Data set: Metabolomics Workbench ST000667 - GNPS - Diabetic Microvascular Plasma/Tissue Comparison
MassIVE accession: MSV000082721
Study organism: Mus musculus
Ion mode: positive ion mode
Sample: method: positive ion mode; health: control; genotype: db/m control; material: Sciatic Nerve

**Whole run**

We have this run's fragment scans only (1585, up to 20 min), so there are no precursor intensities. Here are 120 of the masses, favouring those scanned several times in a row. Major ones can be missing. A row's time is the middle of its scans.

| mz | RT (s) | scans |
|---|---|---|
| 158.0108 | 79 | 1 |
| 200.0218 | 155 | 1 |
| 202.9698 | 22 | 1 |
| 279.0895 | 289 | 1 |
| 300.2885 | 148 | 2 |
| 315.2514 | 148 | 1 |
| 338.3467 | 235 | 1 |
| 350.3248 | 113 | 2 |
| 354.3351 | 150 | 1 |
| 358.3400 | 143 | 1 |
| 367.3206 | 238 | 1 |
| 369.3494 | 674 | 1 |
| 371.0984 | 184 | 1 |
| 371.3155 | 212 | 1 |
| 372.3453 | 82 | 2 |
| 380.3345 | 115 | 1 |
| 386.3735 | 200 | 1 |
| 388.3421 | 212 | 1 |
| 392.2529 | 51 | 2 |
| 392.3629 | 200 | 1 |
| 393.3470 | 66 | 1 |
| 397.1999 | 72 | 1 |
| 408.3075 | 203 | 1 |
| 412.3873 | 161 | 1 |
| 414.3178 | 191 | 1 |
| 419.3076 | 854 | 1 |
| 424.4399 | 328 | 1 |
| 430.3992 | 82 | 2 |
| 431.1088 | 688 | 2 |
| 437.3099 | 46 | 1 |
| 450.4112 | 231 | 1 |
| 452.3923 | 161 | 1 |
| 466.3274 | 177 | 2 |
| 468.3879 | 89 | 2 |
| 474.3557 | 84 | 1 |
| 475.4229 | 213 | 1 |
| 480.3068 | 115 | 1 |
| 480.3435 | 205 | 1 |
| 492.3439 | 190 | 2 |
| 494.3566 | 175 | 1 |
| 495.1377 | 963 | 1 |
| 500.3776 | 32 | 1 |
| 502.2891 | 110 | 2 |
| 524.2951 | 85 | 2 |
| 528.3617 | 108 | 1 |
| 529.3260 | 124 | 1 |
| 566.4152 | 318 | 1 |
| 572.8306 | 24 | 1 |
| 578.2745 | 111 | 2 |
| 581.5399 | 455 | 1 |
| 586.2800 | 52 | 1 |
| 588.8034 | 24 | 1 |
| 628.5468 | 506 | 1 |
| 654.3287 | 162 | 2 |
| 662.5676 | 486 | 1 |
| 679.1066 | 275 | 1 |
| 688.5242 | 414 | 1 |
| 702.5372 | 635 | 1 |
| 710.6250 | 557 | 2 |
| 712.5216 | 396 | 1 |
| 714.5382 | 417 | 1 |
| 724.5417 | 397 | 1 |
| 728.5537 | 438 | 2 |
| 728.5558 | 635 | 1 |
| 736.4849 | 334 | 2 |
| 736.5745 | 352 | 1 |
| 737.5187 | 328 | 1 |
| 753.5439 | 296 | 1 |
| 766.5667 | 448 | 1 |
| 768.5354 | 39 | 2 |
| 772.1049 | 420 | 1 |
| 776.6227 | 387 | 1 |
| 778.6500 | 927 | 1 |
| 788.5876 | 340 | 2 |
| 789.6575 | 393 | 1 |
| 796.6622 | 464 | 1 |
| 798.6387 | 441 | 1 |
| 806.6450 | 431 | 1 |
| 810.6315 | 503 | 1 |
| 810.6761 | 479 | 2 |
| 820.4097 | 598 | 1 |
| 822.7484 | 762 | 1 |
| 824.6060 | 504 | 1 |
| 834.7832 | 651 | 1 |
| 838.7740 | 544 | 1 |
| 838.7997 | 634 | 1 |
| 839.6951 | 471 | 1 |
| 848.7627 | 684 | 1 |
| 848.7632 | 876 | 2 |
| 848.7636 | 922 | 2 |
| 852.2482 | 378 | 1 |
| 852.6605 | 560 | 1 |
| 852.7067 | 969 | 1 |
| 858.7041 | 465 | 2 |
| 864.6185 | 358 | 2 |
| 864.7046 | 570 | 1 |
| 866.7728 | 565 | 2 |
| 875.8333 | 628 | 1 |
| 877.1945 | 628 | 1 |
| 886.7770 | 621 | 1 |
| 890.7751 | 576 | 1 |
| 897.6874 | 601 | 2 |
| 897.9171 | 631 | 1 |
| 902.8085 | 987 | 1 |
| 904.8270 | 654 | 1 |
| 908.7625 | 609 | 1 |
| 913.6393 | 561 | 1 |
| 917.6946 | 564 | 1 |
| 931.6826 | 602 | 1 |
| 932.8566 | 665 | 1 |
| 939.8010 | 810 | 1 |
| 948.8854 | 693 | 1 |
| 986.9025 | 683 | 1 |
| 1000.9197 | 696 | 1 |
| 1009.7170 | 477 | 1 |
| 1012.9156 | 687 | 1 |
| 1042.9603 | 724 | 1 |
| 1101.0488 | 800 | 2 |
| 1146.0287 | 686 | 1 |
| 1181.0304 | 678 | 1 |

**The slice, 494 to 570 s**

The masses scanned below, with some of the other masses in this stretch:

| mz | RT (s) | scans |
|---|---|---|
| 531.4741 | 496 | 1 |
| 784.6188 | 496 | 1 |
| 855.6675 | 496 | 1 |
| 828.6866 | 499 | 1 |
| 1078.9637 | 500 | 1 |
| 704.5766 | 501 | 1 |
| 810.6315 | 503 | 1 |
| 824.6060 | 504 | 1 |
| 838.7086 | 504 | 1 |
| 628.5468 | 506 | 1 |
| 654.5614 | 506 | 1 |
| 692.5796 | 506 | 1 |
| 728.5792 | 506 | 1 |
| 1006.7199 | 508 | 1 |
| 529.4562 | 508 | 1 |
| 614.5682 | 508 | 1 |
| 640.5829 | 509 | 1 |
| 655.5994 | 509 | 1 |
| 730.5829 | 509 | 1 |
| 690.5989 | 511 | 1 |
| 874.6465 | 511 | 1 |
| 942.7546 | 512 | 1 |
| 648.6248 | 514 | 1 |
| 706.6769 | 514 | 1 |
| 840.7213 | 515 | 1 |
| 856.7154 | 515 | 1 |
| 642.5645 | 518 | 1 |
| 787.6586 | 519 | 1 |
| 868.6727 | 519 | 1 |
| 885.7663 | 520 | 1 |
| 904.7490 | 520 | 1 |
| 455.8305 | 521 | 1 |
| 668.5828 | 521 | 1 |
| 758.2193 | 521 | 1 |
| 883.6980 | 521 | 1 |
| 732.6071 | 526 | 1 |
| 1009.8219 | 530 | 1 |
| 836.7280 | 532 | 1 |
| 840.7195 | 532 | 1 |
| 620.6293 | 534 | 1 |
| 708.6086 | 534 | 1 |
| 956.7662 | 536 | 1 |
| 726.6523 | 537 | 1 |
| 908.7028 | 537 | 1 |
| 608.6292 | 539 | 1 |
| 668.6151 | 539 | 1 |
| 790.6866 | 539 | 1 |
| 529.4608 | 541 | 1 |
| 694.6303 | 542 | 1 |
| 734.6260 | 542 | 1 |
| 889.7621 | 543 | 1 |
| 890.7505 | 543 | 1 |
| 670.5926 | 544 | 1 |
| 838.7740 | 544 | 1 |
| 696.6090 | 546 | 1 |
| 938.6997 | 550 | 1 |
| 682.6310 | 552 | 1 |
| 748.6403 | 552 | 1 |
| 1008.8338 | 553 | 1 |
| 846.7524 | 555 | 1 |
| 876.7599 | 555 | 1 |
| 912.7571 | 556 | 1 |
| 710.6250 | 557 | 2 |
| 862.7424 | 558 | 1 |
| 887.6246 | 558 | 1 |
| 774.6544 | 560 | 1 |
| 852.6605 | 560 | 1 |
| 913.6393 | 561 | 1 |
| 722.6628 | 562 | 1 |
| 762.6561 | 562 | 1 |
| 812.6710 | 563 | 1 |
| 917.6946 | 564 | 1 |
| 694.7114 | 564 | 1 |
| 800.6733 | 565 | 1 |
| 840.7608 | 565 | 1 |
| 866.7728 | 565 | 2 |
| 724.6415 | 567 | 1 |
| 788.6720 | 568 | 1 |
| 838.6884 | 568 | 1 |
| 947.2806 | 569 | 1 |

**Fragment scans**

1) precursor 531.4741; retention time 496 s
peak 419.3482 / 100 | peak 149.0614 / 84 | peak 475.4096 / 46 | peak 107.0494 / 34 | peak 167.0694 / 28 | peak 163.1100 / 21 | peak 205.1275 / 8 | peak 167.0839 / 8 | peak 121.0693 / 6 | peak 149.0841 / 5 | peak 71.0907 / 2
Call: The ion is C35H63O3+. Another ion of the same compound would help confirm this.

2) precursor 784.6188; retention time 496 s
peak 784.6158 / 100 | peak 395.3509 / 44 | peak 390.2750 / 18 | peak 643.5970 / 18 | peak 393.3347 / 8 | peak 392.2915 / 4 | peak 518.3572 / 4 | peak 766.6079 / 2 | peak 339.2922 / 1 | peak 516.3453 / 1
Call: C45H86NO7P, [M+H]+: PE O-40:3 or an isomer (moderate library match). Sum composition; the individual chains are not resolved. Belongs to ether phosphatidylethanolamine.
Peak formulas, by exact mass:
  784.6158 precursor
  766.6079 C45H85NO6P+ (H2O lost)
  395.3509 C25H47O3+
  393.3347 C25H45O3+
  390.2750 C20H41NO4P+

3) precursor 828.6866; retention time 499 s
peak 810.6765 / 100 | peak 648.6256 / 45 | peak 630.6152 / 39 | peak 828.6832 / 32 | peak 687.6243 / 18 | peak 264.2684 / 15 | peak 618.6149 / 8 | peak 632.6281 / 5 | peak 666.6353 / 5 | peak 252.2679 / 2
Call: The ion is C48H94NO9+.

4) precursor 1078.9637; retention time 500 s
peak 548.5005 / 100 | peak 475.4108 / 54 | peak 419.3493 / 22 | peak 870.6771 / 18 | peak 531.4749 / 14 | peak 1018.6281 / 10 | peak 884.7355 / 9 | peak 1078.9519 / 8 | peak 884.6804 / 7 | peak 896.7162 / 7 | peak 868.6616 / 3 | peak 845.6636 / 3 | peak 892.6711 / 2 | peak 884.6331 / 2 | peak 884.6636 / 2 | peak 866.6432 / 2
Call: Ion formula probably C70H128NO6+. Another ion of the same compound would help confirm this. Some main peaks are unassigned, so the spectrum may be mixed.

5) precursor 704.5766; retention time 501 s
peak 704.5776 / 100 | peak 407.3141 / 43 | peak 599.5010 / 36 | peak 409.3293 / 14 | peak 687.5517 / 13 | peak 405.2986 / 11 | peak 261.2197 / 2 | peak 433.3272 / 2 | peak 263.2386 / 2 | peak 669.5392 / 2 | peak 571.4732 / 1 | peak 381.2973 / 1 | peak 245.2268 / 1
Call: C43H78NO6+; most likely C43H74O6 as [M+NH4]+. No structure assigned. Estimated probability 0.98. Likely class: Glycerolipids.
Peak formulas, by exact mass:
  704.5776 precursor
  599.5010 C39H67O4+ (C4H11NO2 lost)
  409.3293 C25H45O4+
  407.3141 C25H43O4+
  405.2986 C25H41O4+
  263.2386 C18H31O+

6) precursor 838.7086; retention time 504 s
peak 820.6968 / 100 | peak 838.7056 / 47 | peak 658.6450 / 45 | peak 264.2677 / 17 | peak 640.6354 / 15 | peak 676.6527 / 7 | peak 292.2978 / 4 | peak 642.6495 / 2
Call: The ion is C50H96NO8+.

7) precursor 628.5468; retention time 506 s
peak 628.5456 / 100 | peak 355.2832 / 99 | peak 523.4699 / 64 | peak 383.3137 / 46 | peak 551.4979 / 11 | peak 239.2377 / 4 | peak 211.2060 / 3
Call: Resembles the [M+NH4]+ spectrum of TG 36:0 (m/z 656.5824); the precursor differs by -C2H4. Formula C37H70O6, [M+NH4]+. Suggests C2H4 fewer (chain two carbons shorter). The link is tentative.
Peak formulas, by exact mass:
  628.5456 precursor
  523.4699 C33H63O4+ (C4H11NO2 lost)
  383.3137 C23H43O4+
  355.2832 C21H39O4+
  239.2377 C16H31O+
  211.2060 C14H27O+

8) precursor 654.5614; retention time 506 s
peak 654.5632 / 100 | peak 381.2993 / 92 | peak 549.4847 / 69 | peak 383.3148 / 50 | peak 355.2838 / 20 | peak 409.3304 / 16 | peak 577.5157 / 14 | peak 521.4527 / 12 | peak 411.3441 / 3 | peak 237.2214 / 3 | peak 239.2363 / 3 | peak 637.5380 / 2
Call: Lipid: TG 36:1 (C39H72O6, [M+NH4]+).
Peak formulas, by exact mass:
  654.5632 precursor
  577.5157 C37H69O4+ (C2H7NO2 lost)
  549.4847 C35H65O4+ (C4H11NO2 lost)
  409.3304 C25H45O4+
  383.3148 C23H43O4+
  381.2993 C23H41O4+
  355.2838 C21H39O4+

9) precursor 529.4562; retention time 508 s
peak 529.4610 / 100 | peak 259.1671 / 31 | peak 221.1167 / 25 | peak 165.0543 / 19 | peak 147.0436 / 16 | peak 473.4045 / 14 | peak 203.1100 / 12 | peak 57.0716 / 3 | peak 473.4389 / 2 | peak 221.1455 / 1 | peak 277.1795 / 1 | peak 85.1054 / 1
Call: The ion is C35H61O3+. This scan alone may not settle the call. Estimated probability 0.92.
Peak formulas, by exact mass:
  529.4610 precursor
  473.4389 C32H57O2+ (C3H4O lost)
  277.1795 C17H25O3+
  221.1167 C13H17O3+
  165.0543 C9H9O3+
  147.0436 C9H7O2+

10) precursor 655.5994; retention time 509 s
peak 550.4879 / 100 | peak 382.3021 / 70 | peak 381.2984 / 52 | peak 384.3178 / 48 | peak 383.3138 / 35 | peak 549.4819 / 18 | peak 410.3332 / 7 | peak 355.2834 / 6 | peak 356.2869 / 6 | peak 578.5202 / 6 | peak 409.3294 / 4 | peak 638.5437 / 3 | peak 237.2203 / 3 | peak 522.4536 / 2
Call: Ion formula probably C39H79N2O5+. Another ion of the same compound would help confirm this. Some main peaks are unassigned, so the spectrum may be mixed.

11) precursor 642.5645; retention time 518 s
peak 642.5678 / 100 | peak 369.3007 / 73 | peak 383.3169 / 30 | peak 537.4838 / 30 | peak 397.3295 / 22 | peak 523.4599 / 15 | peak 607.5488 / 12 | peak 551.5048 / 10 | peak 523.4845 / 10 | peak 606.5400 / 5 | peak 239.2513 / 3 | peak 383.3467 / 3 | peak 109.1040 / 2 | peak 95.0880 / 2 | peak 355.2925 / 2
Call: The ion is C38H76NO6+. Estimated probability 1.00. Likely class: Glycerolipids.
Peak formulas, by exact mass:
  642.5678 precursor
  551.5048 C35H67O4+ (C3H9NO2 lost)
  523.4845 C37H63O+
  397.3295 C24H45O4+
  383.3169 C23H43O4+
  369.3007 C22H41O4+

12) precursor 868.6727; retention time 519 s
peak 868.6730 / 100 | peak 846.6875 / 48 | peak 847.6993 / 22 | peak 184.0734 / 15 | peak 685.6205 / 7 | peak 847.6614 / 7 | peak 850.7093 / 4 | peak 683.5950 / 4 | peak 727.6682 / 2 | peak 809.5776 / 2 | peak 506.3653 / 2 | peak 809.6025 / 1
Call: Ion formula probably C50H95NO8P+.

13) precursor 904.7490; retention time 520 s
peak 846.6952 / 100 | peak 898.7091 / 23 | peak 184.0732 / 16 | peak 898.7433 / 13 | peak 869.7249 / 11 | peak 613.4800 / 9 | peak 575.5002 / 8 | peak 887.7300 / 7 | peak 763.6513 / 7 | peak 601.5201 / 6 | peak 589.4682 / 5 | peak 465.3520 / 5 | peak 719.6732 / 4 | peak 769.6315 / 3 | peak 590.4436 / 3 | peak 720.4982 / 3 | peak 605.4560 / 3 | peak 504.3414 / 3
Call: Ion formula probably C55H102NO8+. This scan alone may not settle the call. Estimated probability 0.55.
Peak formulas, by exact mass:
  887.7300 C55H99O8+ (NH3 lost)
  869.7249 C55H97O7+ (H2O + NH3 lost)
  846.6952 C52H94O8+•
  763.6513 C47H87O7+ (C8H15NO lost)
  601.5201 C39H69O4+
  589.4682 C33H65O8+
  575.5002 C37H67O4+
  465.3520 C35H45+

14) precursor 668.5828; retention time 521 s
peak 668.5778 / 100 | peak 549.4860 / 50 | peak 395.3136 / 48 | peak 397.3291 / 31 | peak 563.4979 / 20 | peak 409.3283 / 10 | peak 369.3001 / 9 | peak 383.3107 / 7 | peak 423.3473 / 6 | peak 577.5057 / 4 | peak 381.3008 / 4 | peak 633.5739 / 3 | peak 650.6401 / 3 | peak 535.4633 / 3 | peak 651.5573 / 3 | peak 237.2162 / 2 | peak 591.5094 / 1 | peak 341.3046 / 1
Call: Ion formula probably C40H78NO6+.
Peak formulas, by exact mass:
  668.5778 precursor
  651.5573 C40H75O6+ (NH3 lost)
  549.4860 C35H65O4+ (C5H13NO2 lost)
  423.3473 C26H47O4+
  397.3291 C24H45O4+
  395.3136 C24H43O4+
  381.3008 C23H41O4+
  369.3001 C22H41O4+

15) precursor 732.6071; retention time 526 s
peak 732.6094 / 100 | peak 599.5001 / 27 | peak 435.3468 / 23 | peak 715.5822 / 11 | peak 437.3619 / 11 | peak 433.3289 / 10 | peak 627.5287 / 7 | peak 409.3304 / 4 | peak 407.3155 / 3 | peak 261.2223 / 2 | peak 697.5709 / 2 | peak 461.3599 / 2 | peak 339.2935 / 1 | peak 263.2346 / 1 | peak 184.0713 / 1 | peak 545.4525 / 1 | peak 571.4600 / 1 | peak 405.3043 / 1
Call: Level 3: TG 42:4 | C45H78O6 | [M+NH4]+. Sum composition; the individual chains are not resolved.
Peak formulas, by exact mass:
  732.6094 precursor
  599.5001 C39H67O4+ (C6H15NO2 lost)
  461.3599 C29H49O4+
  437.3619 C27H49O4+
  435.3468 C27H47O4+
  433.3289 C27H45O4+
  409.3304 C25H45O4+
  407.3155 C25H43O4+
  261.2223 C18H29O+

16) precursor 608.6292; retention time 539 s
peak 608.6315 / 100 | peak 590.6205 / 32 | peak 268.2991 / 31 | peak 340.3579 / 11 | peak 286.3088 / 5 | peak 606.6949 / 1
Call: C40H82NO2+; most likely C40H81NO2 as [M+H]+. No structure assigned. Estimated probability 1.00. Likely class: Fatty Acyls.
Peak formulas, by exact mass:
  608.6315 precursor
  590.6205 C40H80NO+ (H2O lost)
  340.3579 C22H46NO+
  286.3088 C18H40NO+
  268.2991 C18H38N+

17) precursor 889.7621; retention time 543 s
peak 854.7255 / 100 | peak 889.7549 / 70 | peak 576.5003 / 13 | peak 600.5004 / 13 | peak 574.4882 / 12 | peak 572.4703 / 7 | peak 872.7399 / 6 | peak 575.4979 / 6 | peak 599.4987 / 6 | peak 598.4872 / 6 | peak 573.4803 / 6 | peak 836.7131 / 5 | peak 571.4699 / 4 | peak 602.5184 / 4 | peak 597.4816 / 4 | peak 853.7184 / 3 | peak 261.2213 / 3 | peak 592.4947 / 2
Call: The ion is C55H102NO7+. Estimated probability 0.96. Likely class: Glycerolipids. What was isolated is the M+1 isotope of that ion.

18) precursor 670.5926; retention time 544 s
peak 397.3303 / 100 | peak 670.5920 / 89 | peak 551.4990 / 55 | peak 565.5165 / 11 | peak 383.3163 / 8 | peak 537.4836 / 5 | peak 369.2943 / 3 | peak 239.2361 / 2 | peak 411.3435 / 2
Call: triacylglycerol; TG 37:0; C40H76O6; [M+NH4]+.
Peak formulas, by exact mass:
  670.5920 precursor
  565.5165 C36H69O4+ (C4H11NO2 lost)
  397.3303 C24H45O4+
  383.3163 C23H43O4+

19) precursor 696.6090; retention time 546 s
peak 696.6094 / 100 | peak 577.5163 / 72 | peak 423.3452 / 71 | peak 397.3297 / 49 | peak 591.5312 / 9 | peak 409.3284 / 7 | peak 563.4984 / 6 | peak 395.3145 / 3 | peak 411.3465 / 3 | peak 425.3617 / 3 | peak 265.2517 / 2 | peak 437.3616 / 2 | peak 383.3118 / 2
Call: triacylglycerol; TG 39:1; C42H78O6; [M+NH4]+.
Peak formulas, by exact mass:
  696.6094 precursor
  577.5163 C37H69O4+ (C5H13NO2 lost)
  423.3452 C26H47O4+
  411.3465 C25H47O4+
  397.3297 C24H45O4+
  395.3145 C24H43O4+

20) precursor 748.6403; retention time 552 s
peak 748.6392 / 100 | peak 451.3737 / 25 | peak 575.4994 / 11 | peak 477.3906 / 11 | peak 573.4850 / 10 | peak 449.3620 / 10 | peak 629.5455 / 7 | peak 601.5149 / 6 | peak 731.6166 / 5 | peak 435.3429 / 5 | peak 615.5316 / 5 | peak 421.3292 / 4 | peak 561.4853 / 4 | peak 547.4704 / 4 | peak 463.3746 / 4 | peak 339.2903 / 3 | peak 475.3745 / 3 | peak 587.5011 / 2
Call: [M+NH4]+ of TG 43:3, C46H82O6 (rule-based lipid annotation). Sum composition; the individual chains are not resolved.
Peak formulas, by exact mass:
  748.6392 precursor
  731.6166 C46H83O6+ (NH3 lost)
  615.5316 C40H71O4+ (C6H15NO2 lost)
  587.5011 C38H67O4+ (C8H19NO2 lost)
  573.4850 C37H65O4+ (C9H21NO2 lost)
  561.4853 C36H65O4+ (C10H21NO2 lost)
  547.4704 C35H63O4+
  449.3620 C28H49O4+
  421.3292 C26H45O4+
  339.2903 C21H39O3+

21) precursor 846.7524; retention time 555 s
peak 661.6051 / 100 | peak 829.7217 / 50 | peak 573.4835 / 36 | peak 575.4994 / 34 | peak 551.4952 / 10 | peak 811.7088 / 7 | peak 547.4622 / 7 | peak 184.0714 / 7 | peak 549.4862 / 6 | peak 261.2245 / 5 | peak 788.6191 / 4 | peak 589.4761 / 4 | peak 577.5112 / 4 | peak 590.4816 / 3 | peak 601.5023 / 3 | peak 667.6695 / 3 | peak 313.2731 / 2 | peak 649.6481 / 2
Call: The ion is C53H100NO6+.

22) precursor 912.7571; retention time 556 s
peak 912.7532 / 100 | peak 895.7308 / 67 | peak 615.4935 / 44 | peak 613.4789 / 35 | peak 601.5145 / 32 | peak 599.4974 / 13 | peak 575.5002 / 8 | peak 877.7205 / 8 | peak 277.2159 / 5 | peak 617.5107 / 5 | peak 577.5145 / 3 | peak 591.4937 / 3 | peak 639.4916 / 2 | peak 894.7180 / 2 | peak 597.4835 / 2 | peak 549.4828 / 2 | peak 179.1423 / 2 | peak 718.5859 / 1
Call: Precursor ion composition C57H102NO7+; no structure assigned.
Peak formulas, by exact mass:
  617.5107 C39H69O5+
  575.5002 C37H67O4+
  277.2159 C18H29O2+

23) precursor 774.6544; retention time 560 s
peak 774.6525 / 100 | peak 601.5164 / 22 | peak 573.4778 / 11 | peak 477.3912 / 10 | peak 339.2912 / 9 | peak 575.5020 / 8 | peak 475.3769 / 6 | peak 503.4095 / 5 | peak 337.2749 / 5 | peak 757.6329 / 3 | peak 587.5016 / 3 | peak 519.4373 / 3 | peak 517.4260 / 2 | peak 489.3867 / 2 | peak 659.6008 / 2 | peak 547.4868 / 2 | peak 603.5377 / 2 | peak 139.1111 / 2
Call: Precursor ion composition C48H88NO6+; no structure assigned.
Peak formulas, by exact mass:
  757.6329 C48H85O6+ (NH3 lost)
  659.6008 C43H79O4+ (C5H9NO2 lost)
  603.5377 C39H71O4+ (C9H17NO2 lost)
  601.5164 C39H69O4+ (C9H19NO2 lost)
  587.5016 C38H67O4+ (C10H21NO2 lost)
  575.5020 C37H67O4+ (C11H21NO2 lost)
  573.4778 C36H63NO4+•
  517.4260 C33H57O4+
  503.4095 C32H55O4+
  477.3912 C30H53O4+
  475.3769 C30H51O4+
  339.2912 C21H39O3+
  337.2749 C21H37O3+
  139.1111 C9H15O+

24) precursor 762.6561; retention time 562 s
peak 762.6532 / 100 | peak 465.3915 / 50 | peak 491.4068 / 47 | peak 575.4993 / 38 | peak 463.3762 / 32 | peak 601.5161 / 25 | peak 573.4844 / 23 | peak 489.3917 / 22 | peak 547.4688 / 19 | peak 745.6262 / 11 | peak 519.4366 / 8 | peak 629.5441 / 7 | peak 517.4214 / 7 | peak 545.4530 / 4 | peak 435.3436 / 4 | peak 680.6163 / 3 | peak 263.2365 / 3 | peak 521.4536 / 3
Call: Precursor ion composition C47H88NO6+; no structure assigned.
Peak formulas, by exact mass:
  762.6532 precursor
  680.6163 C42H82NO5+ (C5H6O lost)
  601.5161 C39H69O4+ (C8H19NO2 lost)
  573.4844 C37H65O4+ (C10H23NO2 lost)
  521.4536 C33H61O4+
  491.4068 C31H55O4+
  489.3917 C31H53O4+
  465.3915 C29H53O4+
  463.3762 C29H51O4+
  263.2365 C18H31O+

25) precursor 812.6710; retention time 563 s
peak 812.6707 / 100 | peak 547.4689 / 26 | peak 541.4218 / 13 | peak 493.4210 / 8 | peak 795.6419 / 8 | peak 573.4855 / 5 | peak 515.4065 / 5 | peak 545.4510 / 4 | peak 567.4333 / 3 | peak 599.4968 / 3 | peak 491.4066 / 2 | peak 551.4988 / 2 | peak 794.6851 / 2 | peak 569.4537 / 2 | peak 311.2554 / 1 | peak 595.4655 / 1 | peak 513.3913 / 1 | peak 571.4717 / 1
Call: Formula only (level 4): ion C51H90NO6+; adduct uncertain.
Peak formulas, by exact mass:
  812.6707 precursor
  573.4855 C37H65O4+
  571.4717 C37H63O4+
  569.4537 C37H61O4+
  567.4333 C36H57NO4+•
  547.4689 C35H63O4+
  515.4065 C33H55O4+
  513.3913 C33H53O4+
  491.4066 C31H55O4+

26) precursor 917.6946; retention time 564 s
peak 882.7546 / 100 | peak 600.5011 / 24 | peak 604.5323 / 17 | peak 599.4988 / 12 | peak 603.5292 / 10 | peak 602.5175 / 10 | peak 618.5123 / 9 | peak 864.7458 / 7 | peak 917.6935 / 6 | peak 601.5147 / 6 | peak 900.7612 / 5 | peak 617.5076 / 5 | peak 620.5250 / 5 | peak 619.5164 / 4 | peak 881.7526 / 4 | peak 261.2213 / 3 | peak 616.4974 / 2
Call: Ion formula probably C57H98KO6+.

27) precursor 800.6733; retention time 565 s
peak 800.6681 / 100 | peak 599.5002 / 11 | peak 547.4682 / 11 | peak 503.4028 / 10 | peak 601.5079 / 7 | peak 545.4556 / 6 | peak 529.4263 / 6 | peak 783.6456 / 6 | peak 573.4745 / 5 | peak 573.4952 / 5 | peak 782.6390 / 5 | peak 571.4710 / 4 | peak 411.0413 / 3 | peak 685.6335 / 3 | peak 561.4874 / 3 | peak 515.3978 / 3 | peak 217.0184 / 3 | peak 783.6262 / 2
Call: Precursor ion composition C50H90NO6+; no structure assigned.
Peak formulas, by exact mass:
  783.6456 C50H87O6+ (NH3 lost)
  782.6390 C50H86O6+•
  601.5079 C38H67NO4+•
  599.5002 C39H67O4+
  573.4745 C36H63NO4+•
  571.4710 C37H63O4+
  561.4874 C36H65O4+
  545.4556 C35H61O4+
  529.4263 C34H57O4+
  515.3978 C32H53NO4+•

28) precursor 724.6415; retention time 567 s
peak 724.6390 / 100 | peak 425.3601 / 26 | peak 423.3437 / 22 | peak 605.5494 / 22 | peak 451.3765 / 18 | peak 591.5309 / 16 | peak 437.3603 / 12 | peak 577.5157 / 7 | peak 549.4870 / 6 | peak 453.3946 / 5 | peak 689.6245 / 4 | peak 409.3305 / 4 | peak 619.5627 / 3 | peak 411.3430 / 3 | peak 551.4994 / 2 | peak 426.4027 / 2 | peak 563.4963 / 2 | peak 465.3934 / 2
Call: Level 3: TG 41:1 | C44H82O6 | [M+NH4]+.
Peak formulas, by exact mass:
  724.6390 precursor
  619.5627 C40H75O4+ (C4H11NO2 lost)
  605.5494 C39H73O4+ (C5H13NO2 lost)
  577.5157 C37H69O4+ (C7H17NO2 lost)
  549.4870 C35H65O4+ (C9H21NO2 lost)
  465.3934 C29H53O4+
  453.3946 C28H53O4+
  451.3765 C28H51O4+
  437.3603 C27H49O4+
  425.3601 C26H49O4+
  409.3305 C25H45O4+

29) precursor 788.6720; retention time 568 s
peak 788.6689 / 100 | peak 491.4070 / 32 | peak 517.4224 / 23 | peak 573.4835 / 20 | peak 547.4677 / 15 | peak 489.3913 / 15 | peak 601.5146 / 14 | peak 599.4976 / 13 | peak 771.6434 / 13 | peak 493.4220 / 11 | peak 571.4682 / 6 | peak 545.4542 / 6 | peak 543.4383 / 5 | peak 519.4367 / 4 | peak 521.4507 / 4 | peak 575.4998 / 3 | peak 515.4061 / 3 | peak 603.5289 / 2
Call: Level 4: C49H90NO6+.
Peak formulas, by exact mass:
  788.6689 precursor
  545.4542 C35H61O4+
  543.4383 C35H59O4+
  517.4224 C33H57O4+
  491.4070 C31H55O4+
  489.3913 C31H53O4+

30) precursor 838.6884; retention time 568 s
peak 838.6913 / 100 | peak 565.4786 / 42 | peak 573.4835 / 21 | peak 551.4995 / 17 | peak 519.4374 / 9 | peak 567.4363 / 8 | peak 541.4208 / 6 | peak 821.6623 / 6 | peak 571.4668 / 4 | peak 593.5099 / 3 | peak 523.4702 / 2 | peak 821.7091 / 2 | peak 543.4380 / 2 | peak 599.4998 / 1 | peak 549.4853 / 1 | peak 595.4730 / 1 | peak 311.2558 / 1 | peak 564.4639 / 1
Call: Level 3: TG 50:7 | C53H88O6 | [M+NH4]+.
Peak formulas, by exact mass:
  838.6913 precursor
  821.6623 C53H89O6+ (NH3 lost)
  543.4380 C35H59O4+
  523.4702 C33H63O4+

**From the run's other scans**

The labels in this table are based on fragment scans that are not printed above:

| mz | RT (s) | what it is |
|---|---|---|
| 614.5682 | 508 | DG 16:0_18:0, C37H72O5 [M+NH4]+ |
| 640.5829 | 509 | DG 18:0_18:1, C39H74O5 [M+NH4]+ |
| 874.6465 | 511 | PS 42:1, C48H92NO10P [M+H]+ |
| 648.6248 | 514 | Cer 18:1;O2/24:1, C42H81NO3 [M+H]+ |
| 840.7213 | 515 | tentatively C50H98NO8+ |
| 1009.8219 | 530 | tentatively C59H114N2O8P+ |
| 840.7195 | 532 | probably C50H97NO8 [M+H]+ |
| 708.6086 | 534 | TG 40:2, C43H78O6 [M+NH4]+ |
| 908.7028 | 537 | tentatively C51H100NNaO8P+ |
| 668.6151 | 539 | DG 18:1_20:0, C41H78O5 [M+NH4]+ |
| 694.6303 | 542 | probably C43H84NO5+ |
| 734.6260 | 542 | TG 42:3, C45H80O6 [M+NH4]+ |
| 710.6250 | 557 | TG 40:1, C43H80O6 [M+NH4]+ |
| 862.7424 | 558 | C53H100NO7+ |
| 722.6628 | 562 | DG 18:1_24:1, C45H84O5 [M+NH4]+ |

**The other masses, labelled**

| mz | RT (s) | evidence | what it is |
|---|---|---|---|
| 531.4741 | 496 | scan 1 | probably C35H63O3+ |
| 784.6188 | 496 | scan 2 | tentatively PE O-40:3 or an isomer, C45H86NO7P [M+H]+ |
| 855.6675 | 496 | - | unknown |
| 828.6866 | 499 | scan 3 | probably C48H94NO9+ |
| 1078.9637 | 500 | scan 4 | tentatively C70H128NO6+ (the spectrum may be mixed) |
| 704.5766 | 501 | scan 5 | probably C43H74O6 [M+NH4]+ |
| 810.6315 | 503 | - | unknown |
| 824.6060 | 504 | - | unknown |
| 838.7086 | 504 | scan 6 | probably C50H96NO8+ |
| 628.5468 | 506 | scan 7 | probably C37H70O6 [M+NH4]+ |
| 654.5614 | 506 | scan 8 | TG 36:1, C39H72O6 [M+NH4]+ |
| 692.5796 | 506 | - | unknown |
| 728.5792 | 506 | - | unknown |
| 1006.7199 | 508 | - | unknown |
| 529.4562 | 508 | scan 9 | probably C35H61O3+ |
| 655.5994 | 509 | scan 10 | tentatively C39H79N2O5+ (the spectrum may be mixed) |
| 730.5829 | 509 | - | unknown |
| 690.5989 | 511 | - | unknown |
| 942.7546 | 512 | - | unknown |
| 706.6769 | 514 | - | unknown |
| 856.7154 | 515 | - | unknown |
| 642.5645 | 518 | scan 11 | C38H76NO6+ |
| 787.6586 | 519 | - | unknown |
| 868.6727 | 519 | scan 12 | tentatively C50H95NO8P+ |
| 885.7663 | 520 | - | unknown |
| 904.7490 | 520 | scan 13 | tentatively C55H102NO8+ |
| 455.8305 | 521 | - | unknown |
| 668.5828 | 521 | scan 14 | tentatively C40H78NO6+ |
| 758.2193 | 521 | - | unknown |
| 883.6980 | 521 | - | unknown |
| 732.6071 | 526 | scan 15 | TG 42:4, C45H78O6 [M+NH4]+ |
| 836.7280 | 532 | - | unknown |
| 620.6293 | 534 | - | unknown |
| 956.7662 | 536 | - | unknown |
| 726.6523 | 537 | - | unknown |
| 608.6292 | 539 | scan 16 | probably C40H81NO2 [M+H]+ |
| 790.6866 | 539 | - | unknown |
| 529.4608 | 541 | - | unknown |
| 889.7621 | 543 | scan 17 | perhaps an isotope peak of C55H102NO7+ |
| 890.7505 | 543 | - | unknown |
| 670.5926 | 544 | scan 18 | TG 37:0, C40H76O6 [M+NH4]+ |
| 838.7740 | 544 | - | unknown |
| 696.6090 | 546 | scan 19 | TG 39:1, C42H78O6 [M+NH4]+ |
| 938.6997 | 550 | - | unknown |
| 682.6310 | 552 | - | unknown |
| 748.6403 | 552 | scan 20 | TG 43:3, C46H82O6 [M+NH4]+ |
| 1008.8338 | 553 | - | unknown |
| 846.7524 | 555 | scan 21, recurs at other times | probably C53H100NO6+ (perhaps background, or a peak's tail) |
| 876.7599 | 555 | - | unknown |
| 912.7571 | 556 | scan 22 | C57H102NO7+ |
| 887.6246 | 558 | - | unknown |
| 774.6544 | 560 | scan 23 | C48H88NO6+ |
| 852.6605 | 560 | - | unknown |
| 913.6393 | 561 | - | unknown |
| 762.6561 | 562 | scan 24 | C47H88NO6+ |
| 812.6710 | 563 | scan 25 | C51H90NO6+ |
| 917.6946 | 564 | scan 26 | tentatively C57H98KO6+ |
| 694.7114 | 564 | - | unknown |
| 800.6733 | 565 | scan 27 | C50H90NO6+ |
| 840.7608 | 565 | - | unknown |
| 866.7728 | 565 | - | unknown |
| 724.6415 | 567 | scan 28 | TG 41:1, C44H82O6 [M+NH4]+ |
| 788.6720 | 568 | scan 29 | C49H90NO6+ |
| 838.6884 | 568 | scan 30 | TG 50:7, C53H88O6 [M+NH4]+ |
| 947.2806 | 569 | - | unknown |